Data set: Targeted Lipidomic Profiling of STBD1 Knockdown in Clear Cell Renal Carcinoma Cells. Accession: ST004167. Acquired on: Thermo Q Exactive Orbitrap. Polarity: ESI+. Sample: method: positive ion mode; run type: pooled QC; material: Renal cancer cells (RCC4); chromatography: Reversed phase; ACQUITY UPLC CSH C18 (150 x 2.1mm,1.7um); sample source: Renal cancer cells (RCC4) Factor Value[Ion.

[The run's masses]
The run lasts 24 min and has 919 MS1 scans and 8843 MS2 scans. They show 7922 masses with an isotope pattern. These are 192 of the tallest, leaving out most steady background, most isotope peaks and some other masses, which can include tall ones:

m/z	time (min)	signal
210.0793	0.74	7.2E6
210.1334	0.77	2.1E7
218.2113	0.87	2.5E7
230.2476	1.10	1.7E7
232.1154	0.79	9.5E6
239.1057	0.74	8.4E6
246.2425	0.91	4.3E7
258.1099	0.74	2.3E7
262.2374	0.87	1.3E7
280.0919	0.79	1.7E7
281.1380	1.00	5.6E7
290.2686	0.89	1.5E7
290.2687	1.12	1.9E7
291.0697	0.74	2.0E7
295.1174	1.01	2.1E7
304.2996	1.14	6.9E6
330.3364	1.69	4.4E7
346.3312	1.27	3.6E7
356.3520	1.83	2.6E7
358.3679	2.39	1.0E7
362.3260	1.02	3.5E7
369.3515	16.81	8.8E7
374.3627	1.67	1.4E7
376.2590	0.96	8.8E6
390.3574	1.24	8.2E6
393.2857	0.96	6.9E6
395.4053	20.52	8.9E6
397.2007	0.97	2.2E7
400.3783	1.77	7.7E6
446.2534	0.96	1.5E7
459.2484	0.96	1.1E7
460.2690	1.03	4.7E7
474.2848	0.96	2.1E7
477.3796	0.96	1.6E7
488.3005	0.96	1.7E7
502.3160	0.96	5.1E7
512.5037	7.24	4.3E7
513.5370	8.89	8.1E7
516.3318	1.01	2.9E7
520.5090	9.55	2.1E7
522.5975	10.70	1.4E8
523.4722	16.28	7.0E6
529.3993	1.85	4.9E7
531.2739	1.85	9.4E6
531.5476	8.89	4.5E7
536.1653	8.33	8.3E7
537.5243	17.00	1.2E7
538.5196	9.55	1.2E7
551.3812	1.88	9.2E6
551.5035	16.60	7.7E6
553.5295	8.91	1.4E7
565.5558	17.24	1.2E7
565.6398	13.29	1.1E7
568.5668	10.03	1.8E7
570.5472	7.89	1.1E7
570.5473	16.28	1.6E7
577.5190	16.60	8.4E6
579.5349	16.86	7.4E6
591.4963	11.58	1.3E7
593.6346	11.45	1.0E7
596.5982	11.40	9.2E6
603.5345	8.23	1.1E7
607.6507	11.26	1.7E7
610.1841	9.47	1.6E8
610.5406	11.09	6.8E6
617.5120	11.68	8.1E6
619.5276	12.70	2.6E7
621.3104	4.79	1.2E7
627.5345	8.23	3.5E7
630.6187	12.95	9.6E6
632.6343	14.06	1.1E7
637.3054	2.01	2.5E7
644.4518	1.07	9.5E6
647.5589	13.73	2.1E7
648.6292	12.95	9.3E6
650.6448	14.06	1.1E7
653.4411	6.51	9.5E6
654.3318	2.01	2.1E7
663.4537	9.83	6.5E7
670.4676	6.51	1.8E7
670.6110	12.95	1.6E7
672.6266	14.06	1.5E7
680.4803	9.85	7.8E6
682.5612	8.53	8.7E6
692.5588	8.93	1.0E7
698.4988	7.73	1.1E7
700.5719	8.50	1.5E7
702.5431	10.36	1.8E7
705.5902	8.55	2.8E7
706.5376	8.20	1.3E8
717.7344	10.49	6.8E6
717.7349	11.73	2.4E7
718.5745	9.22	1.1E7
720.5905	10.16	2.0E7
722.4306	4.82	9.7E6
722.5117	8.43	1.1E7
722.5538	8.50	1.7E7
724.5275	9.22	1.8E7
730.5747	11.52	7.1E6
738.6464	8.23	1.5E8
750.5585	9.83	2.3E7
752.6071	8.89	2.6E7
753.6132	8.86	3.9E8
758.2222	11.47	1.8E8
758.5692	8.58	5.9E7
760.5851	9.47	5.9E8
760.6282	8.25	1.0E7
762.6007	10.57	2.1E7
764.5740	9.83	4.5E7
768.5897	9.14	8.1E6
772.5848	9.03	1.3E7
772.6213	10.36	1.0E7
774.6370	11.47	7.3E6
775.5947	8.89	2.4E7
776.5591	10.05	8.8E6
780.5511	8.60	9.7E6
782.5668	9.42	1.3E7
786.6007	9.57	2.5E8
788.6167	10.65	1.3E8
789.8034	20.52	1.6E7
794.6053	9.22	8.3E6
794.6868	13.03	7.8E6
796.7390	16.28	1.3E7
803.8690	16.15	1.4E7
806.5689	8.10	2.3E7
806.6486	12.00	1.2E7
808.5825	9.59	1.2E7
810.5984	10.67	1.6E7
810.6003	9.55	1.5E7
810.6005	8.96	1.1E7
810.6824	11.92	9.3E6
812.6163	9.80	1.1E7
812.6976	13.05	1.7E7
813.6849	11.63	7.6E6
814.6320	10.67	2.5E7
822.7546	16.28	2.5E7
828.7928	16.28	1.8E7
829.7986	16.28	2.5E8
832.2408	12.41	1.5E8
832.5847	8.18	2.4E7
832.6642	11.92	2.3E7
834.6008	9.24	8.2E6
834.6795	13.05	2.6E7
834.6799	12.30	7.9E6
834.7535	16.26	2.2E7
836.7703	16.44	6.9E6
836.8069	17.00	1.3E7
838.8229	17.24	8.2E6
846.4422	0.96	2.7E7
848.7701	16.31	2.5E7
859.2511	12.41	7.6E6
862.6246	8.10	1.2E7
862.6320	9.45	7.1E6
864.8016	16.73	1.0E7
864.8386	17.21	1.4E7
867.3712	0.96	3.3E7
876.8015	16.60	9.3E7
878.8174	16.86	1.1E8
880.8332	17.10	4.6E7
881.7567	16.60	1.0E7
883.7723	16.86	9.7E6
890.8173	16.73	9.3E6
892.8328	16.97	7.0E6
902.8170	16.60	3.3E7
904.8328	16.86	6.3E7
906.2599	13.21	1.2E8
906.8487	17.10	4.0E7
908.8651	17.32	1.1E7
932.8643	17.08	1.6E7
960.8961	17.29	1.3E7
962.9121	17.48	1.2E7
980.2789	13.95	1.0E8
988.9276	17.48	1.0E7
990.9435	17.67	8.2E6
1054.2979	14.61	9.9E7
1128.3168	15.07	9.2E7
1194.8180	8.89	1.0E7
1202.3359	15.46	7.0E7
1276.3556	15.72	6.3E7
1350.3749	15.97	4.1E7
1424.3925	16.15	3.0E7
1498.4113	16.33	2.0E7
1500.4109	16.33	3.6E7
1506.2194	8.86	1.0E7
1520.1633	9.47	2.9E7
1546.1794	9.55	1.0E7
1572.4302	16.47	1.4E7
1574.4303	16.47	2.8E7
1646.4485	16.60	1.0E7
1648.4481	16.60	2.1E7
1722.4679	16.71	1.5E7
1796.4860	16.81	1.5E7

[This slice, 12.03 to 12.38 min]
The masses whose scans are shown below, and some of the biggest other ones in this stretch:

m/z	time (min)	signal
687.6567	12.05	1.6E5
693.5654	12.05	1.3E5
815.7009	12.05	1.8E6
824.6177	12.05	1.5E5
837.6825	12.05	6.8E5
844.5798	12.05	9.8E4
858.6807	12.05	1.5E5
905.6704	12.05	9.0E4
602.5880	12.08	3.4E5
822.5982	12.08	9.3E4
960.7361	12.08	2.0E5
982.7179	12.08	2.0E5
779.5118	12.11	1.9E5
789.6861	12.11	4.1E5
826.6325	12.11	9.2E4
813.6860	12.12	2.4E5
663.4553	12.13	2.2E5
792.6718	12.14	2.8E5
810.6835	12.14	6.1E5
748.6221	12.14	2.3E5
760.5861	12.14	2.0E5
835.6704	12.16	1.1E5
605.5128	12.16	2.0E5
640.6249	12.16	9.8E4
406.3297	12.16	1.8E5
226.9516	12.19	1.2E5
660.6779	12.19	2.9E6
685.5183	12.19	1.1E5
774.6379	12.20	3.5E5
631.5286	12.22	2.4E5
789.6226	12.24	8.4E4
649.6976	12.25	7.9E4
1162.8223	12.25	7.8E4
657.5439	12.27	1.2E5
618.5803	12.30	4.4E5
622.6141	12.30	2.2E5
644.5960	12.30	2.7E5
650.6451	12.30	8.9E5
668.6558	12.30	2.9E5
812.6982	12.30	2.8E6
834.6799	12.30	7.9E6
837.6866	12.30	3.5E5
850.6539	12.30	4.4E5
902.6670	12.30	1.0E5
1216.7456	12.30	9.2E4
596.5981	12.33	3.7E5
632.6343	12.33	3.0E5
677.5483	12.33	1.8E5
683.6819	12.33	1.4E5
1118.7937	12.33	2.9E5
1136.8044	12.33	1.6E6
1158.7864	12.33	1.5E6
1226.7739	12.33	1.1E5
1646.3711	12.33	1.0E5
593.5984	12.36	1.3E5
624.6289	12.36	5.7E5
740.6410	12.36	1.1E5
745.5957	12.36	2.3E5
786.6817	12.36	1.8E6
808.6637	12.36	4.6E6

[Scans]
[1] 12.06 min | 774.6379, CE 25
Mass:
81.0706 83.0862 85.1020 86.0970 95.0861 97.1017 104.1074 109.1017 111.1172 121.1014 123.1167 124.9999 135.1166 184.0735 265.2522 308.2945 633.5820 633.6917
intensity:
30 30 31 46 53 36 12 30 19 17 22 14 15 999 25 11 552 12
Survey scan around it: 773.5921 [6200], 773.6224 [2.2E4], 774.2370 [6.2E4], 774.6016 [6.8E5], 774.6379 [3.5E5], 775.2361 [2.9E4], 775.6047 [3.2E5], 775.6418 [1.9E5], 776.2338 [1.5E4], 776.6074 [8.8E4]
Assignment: Likely formula C44H88NO7P ([M+H]+, ion C44H89NO7P+). Class: Glycerophospholipids.
Assigned peaks: 86.0970 = C5H12N+; 95.0861 = C7H11+; 184.0735 = C5H15NO4P+

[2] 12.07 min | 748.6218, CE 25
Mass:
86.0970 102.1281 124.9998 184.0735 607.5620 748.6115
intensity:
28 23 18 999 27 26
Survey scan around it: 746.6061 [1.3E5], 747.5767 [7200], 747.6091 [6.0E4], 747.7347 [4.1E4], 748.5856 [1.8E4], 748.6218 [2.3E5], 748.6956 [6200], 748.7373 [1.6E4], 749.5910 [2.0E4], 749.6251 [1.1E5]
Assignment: [M+H]+ of PC O-34:0, C42H86NO7P (rule-based lipid annotation). Sum composition; the individual chains are not resolved.
Assigned peaks: 184.0735 = C5H15NO4P+

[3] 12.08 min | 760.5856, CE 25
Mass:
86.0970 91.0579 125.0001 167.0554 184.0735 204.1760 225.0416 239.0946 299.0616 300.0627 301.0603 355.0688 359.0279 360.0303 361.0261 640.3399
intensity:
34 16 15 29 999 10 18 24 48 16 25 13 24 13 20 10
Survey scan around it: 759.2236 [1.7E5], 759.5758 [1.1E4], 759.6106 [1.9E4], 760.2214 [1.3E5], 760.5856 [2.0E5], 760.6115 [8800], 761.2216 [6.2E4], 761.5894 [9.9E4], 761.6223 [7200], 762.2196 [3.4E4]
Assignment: Lipid: PC 34:1 (C42H82NO8P, [M+H]+). Only the total of carbons and double bonds is known.
Assigned peaks: 184.0735 = C5H15NO4P+

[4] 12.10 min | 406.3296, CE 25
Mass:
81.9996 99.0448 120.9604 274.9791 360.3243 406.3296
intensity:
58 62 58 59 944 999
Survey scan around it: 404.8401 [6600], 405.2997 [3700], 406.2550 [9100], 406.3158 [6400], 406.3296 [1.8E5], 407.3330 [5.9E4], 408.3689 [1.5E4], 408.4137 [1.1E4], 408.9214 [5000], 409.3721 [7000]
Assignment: Tentative composition C23H45NNaO3+.
Structure candidates for C23H45NO3 [M+Na]+, most likely first: Serinolamide A, CCCCCCCCCCCCCC=CCCC(=O)N(C)C(CO)COC: 0.22; something else: 0.78
Assigned peaks: 99.0448 = C5H7O2+; 360.3243 = C22H43NNaO+ (loss of CH2O2); 406.3296 = C23H45NNaO3+ (precursor)

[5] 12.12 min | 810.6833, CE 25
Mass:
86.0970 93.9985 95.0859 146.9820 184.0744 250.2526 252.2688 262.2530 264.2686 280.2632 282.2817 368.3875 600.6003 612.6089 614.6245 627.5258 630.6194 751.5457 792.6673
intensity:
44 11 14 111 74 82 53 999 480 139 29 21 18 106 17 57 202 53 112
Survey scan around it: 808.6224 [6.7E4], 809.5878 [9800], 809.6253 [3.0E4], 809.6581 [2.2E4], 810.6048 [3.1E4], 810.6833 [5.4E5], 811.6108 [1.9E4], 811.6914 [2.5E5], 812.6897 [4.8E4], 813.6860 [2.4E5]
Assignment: hexosylceramide; HexCer 42:2;O2; C48H91NO8; [M+H]+.
Assigned peaks: 252.2688 = C17H34N+; 612.6089 = C42H78NO+; 630.6194 = C42H80NO2+

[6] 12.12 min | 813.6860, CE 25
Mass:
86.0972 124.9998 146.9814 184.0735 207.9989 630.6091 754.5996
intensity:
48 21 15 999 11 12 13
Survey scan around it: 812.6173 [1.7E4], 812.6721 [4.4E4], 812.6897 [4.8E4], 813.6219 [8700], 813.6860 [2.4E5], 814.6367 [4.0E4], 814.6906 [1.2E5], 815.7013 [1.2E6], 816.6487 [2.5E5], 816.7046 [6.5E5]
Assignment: Level 3: SM 42:2;O2 | C47H93N2O6P | [M+H]+.
Assigned peaks: 86.0972 = C5H12N+; 184.0735 = C5H15NO4P+

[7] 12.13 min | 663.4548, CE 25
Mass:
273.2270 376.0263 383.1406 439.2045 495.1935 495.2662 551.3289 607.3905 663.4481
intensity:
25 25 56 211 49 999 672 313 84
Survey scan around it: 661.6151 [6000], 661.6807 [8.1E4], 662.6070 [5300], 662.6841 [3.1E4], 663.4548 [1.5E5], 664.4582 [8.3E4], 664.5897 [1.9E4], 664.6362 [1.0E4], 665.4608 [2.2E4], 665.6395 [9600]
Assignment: [M+H]+ of C42H63O4P, probably Tris(2,4-di-tert-butylphenyl)phosphate, CC(C)(C)c1ccc(OP(=O)(Oc2ccc(C(C)(C)C)cc2C(C)(C)C)Oc2ccc(C(C)(C)C)cc2C(C)(C)C)c(C(C)(C)C)c1.

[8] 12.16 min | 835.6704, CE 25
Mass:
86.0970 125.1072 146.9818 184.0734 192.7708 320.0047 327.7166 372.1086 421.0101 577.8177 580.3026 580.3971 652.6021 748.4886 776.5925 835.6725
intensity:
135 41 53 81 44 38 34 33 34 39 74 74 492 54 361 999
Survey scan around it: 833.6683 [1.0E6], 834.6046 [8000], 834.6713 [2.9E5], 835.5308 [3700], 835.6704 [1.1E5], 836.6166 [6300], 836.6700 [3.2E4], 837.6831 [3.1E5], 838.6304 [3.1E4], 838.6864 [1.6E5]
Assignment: [M+Na]+ of SM 42:2;O2, C47H93N2O6P.
Assigned peaks: 86.0970 = C5H12N+; 125.1072 = C7H13N2+; 652.6021 = C42H79NNaO2+; 835.6725 = C47H93N2NaO6P+ (precursor)

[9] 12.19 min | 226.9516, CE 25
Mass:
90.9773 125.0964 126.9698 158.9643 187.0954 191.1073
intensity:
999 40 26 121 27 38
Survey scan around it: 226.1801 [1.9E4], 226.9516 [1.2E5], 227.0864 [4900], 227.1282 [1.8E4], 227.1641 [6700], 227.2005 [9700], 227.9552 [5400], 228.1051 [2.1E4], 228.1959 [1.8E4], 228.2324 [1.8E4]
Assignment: Likely salt cluster ion.

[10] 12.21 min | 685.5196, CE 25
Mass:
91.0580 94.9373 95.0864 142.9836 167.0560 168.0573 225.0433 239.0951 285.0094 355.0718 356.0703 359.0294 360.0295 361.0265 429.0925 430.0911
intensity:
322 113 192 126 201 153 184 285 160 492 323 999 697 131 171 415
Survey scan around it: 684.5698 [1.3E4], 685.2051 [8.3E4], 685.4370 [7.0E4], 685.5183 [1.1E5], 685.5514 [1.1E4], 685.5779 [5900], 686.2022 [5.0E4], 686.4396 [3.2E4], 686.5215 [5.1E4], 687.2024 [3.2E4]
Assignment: Likely siloxane background ion. The spectrum may be mixed.

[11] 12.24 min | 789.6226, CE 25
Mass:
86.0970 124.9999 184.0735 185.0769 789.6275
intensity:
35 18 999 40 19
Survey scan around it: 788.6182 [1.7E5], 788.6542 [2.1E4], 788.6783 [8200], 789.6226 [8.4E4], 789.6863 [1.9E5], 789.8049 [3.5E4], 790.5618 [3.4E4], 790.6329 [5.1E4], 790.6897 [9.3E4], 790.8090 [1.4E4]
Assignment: [M+H]+ of PC 36:1, C44H86NO8P. What was isolated is the M+1 isotope of that ion. The spectrum may be mixed.

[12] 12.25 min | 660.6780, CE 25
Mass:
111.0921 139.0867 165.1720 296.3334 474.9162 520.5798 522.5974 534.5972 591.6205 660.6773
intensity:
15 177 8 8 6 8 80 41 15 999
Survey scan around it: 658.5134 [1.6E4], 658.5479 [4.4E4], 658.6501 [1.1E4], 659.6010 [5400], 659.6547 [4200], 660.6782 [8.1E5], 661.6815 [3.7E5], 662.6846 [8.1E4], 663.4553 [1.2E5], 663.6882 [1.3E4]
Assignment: By mass alone: 139.0867 C7H11N2O+, 111.0921 C6H11N2+.

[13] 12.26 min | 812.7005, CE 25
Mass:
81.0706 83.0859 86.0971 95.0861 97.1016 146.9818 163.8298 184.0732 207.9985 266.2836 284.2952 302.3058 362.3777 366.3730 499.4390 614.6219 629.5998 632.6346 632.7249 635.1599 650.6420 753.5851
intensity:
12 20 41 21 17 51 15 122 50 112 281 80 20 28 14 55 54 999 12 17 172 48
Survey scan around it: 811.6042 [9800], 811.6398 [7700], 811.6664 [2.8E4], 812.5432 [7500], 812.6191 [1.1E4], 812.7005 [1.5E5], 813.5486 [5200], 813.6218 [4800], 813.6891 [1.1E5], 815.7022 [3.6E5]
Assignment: The ion is C48H94NO8+.

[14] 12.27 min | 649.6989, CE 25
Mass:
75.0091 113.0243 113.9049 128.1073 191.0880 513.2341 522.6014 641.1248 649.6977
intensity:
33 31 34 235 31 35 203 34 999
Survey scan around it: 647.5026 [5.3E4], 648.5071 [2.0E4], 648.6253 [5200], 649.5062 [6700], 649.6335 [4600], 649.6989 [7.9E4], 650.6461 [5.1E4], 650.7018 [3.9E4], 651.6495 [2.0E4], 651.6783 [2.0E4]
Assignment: By mass alone: 128.1073 C7H14NO+, 113.0243 C5H5O3+.

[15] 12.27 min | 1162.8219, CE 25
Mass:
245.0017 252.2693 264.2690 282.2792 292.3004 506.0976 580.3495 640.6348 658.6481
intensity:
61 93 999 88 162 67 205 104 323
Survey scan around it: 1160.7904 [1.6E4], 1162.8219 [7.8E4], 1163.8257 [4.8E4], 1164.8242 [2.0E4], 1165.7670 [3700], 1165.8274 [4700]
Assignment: Likely formula C62H115NO18 ([M+H]+, ion C62H116NO18+). Class: Sphingolipids.
Structure candidates for C62H115NO18 [M+H]+, most likely first: CCCCCCCCC=CCCCCCCCCCCCCCCCC(=O)NC(COC1OC(CO)C(OC2OC(CO)C(OC3OC(CO)C(O)C(O)C3O)C(O)C2O)C(O)C1O)C(O)C=CCCCCCCCCCCCCC: 0.11; iGb3Cer d18:1/26:1, CCCCCCCCC=CCCCCCCCCCCCCCCCC(=O)NC(COC1OC(CO)C(OC2OC(CO)C(O)C(OC3OC(CO)C(O)C(O)C3O)C2O)C(O)C1O)C(O)C=CCCCCCCCCCCCCC: 0.08; something else: 0.81
Assigned peaks: 252.2693 = C17H34N+; 264.2690 = C18H34N+; 292.3004 = C20H38N+

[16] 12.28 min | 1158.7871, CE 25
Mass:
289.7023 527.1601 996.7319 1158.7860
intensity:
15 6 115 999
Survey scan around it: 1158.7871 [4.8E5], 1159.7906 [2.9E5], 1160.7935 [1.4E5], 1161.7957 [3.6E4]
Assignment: Tentative composition C60H113NNaO18+. This scan alone may not settle the call.

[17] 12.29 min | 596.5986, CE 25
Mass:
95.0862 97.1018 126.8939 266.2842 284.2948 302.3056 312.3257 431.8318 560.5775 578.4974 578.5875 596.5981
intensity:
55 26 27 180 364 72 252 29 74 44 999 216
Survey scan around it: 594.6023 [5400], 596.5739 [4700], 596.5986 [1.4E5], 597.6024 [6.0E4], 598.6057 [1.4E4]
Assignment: The ion is C38H78NO3+.

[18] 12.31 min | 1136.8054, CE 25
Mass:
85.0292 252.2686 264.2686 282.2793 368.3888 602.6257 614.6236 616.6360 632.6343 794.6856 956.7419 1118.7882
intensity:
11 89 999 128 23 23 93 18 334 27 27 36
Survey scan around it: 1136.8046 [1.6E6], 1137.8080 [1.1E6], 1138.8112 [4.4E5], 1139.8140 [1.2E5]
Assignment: The ion is C60H114NO18+.

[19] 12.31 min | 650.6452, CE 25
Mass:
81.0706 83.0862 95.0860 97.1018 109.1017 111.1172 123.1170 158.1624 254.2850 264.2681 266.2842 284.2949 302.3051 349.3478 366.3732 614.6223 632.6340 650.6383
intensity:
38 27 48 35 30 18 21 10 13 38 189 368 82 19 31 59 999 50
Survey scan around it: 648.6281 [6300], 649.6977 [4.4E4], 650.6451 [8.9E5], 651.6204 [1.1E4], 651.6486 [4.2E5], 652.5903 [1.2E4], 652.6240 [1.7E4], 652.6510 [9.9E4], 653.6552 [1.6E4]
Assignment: The ion is C42H84NO3+.

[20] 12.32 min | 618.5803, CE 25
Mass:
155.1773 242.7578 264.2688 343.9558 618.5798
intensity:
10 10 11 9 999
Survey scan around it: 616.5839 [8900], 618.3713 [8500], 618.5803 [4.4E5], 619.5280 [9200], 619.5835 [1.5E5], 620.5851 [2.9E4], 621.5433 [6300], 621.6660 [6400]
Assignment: The ion is C38H77NNaO3+. This ion alone may not settle the call.

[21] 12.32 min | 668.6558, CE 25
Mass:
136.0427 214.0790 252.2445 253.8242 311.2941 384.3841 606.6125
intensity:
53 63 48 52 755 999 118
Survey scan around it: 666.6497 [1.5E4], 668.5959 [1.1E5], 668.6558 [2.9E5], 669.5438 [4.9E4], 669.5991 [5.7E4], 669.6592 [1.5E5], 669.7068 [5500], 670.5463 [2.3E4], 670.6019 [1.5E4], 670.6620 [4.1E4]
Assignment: Tentative composition C42H86NO4+. This ion alone may not settle the call.
Assigned peaks: 384.3841 = C24H50NO2+

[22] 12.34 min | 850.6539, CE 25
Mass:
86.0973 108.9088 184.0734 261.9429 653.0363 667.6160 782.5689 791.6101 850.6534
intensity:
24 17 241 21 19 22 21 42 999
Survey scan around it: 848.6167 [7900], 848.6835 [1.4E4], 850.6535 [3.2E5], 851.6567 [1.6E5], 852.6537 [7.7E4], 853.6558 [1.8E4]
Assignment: Comes out with scan 13, and the two masses fit one molecule, C48H93NO8, as [M+H]+ there and [M+K]+ here. Going by this scan only: Tentative composition C46H93NO10P+. This scan alone may not settle the call.
Structure candidates, most likely first: CCCCCCCCCCCCCCCCCC(=O)OCC(COP(=O)(O)OCCNCCOCCOC)OC(=O)CCCCCCCCCCCCCCCCC as [M+H]+: 0.19; CCCCCCCCCCCCCCCCCC(=O)OCC(COP(=O)(O)OCC(O)COC[N+](C)(C)C)OC(=O)CCCCCCCCCCCCCCCCC as [M]+: 0.05; something else: 0.76
Assigned peaks: 86.0973 = C5H12N+; 184.0734 = C5H15NO4P+; 667.6160 = C42H84O3P+; 850.6534 = C46H93NO10P+ (precursor)

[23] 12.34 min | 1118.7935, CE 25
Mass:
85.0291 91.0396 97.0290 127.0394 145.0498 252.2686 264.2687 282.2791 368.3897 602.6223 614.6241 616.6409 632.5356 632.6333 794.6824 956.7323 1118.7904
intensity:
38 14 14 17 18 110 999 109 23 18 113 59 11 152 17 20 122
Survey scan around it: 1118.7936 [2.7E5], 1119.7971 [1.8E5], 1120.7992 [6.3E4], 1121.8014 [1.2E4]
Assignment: Elutes with scan 18, and together they fit one molecule, C60H113NO18, as [M+H]+ there and [M+H-H2O]+ here. That would make the ion C60H112NO17+.

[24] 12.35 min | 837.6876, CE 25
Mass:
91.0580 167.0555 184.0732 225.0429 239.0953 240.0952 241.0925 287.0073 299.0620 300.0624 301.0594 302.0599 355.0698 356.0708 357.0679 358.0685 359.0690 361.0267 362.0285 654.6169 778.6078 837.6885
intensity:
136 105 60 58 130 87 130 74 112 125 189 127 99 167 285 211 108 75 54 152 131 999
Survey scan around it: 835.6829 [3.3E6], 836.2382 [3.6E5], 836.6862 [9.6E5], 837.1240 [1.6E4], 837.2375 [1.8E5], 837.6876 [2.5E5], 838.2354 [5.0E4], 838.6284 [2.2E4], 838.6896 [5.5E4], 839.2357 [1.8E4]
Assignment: Unknown.

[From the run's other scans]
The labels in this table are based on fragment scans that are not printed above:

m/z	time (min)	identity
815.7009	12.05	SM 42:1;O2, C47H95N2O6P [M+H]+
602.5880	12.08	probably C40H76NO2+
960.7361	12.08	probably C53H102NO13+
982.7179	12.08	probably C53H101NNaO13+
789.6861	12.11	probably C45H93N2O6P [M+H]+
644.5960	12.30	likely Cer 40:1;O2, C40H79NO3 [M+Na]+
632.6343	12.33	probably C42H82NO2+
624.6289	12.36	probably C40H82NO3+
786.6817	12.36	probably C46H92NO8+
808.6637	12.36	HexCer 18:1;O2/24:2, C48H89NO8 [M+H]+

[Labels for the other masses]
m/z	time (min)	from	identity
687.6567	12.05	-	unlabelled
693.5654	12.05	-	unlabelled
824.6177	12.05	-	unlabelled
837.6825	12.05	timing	probably [M+Na]+ of the molecule that gives 815.7009 (SM 42:1;O2)
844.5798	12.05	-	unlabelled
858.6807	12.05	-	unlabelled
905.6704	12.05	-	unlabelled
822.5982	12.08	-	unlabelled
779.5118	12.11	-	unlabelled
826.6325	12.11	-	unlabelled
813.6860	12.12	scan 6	SM 42:2;O2, C47H93N2O6P [M+H]+
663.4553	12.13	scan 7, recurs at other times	likely Tris(2,4-di-tert-butylphenyl)phosphate, C42H63O4P [M+H]+, usually a lab contaminant (perhaps background, or a peak's tail)
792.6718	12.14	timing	probably [M+H-H2O]+ of the molecule that gives 810.6835 (HexCer 42:2;O2)
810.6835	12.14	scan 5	HexCer 42:2;O2, C48H91NO8 [M+H]+
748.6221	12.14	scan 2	PC O-34:0, C42H86NO7P [M+H]+
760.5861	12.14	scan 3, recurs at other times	PC 34:1, C42H82NO8P [M+H]+ (perhaps background, or a peak's tail)
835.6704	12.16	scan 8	SM 42:2;O2, C47H93N2O6P [M+Na]+
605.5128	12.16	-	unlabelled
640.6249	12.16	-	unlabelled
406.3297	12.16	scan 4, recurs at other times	tentatively C23H45NNaO3+ (perhaps background, or a peak's tail)
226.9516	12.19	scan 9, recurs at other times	probably a salt cluster ion (perhaps background, or a peak's tail)
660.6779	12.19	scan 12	unlabelled
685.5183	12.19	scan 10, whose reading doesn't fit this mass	unlabelled
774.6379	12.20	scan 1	probably C44H88NO7P [M+H]+
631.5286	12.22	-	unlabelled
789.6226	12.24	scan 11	perhaps an isotope peak of C44H87NO8P+
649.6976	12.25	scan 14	unlabelled
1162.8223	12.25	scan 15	probably C62H115NO18 [M+H]+
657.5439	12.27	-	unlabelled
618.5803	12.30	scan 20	probably C38H77NNaO3+
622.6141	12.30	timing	probably [M+H]+ of the molecule that gives 644.5960 (likely Cer 40:1;O2)
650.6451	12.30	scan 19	probably C42H84NO3+
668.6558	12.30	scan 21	tentatively C42H86NO4+
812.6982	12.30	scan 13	probably C48H94NO8+, which with 834.6799 and 1646.3711 fits [M+H]+ of C48H93NO8
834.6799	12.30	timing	probably [M+Na]+ of the molecule that gives 812.6982 (C48H93NO8)
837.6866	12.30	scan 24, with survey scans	probably an isotope peak of 834.6799
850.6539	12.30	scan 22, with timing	tentatively C46H93NO10P+, though it may just be [M+K]+ of the molecule that gives 812.6982 (C48H93NO8)
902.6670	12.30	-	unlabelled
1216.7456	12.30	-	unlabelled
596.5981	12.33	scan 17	probably C38H78NO3+
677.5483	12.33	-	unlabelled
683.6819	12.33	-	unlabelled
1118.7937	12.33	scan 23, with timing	probably [M+H-H2O]+ of the molecule that gives 1136.8044 (C60H113NO18)
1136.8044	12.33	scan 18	probably C60H114NO18+, which with 1158.7864 and 1118.7937 fits [M+H]+ of C60H113NO18
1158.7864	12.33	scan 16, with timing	probably [M+Na]+ of the molecule that gives 1136.8044 (C60H113NO18)
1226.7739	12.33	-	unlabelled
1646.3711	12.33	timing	probably [2M+Na]+ of the molecule that gives 812.6982 (C48H93NO8)
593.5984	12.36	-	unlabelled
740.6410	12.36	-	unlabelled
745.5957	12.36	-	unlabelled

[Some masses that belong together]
- At 12.05 min, 2 masses probably come from one molecule, SM 42:1;O2 (C47H95N2O6P): 815.7009 [M+H]+ and 837.6825 [M+Na]+.
- At 12.14 min, 2 masses probably come from one molecule, HexCer 42:2;O2 (C48H91NO8): 810.6835 [M+H]+ and 792.6718 [M+H-H2O]+.
- At 12.30 min, 2 masses probably come from one molecule, likely Cer 40:1;O2 (C40H79NO3): 644.5960 [M+Na]+ and 622.6141 [M+H]+.
- At 12.30 min, 3 masses probably come from one molecule, C48H93NO8: 812.6982 [M+H]+, 834.6799 [M+Na]+ and 1646.3711 [2M+Na]+.
- At 12.33 min, 3 masses probably come from one molecule, C60H113NO18: 1136.8044 [M+H]+, 1158.7864 [M+Na]+ and 1118.7937 [M+H-H2O]+.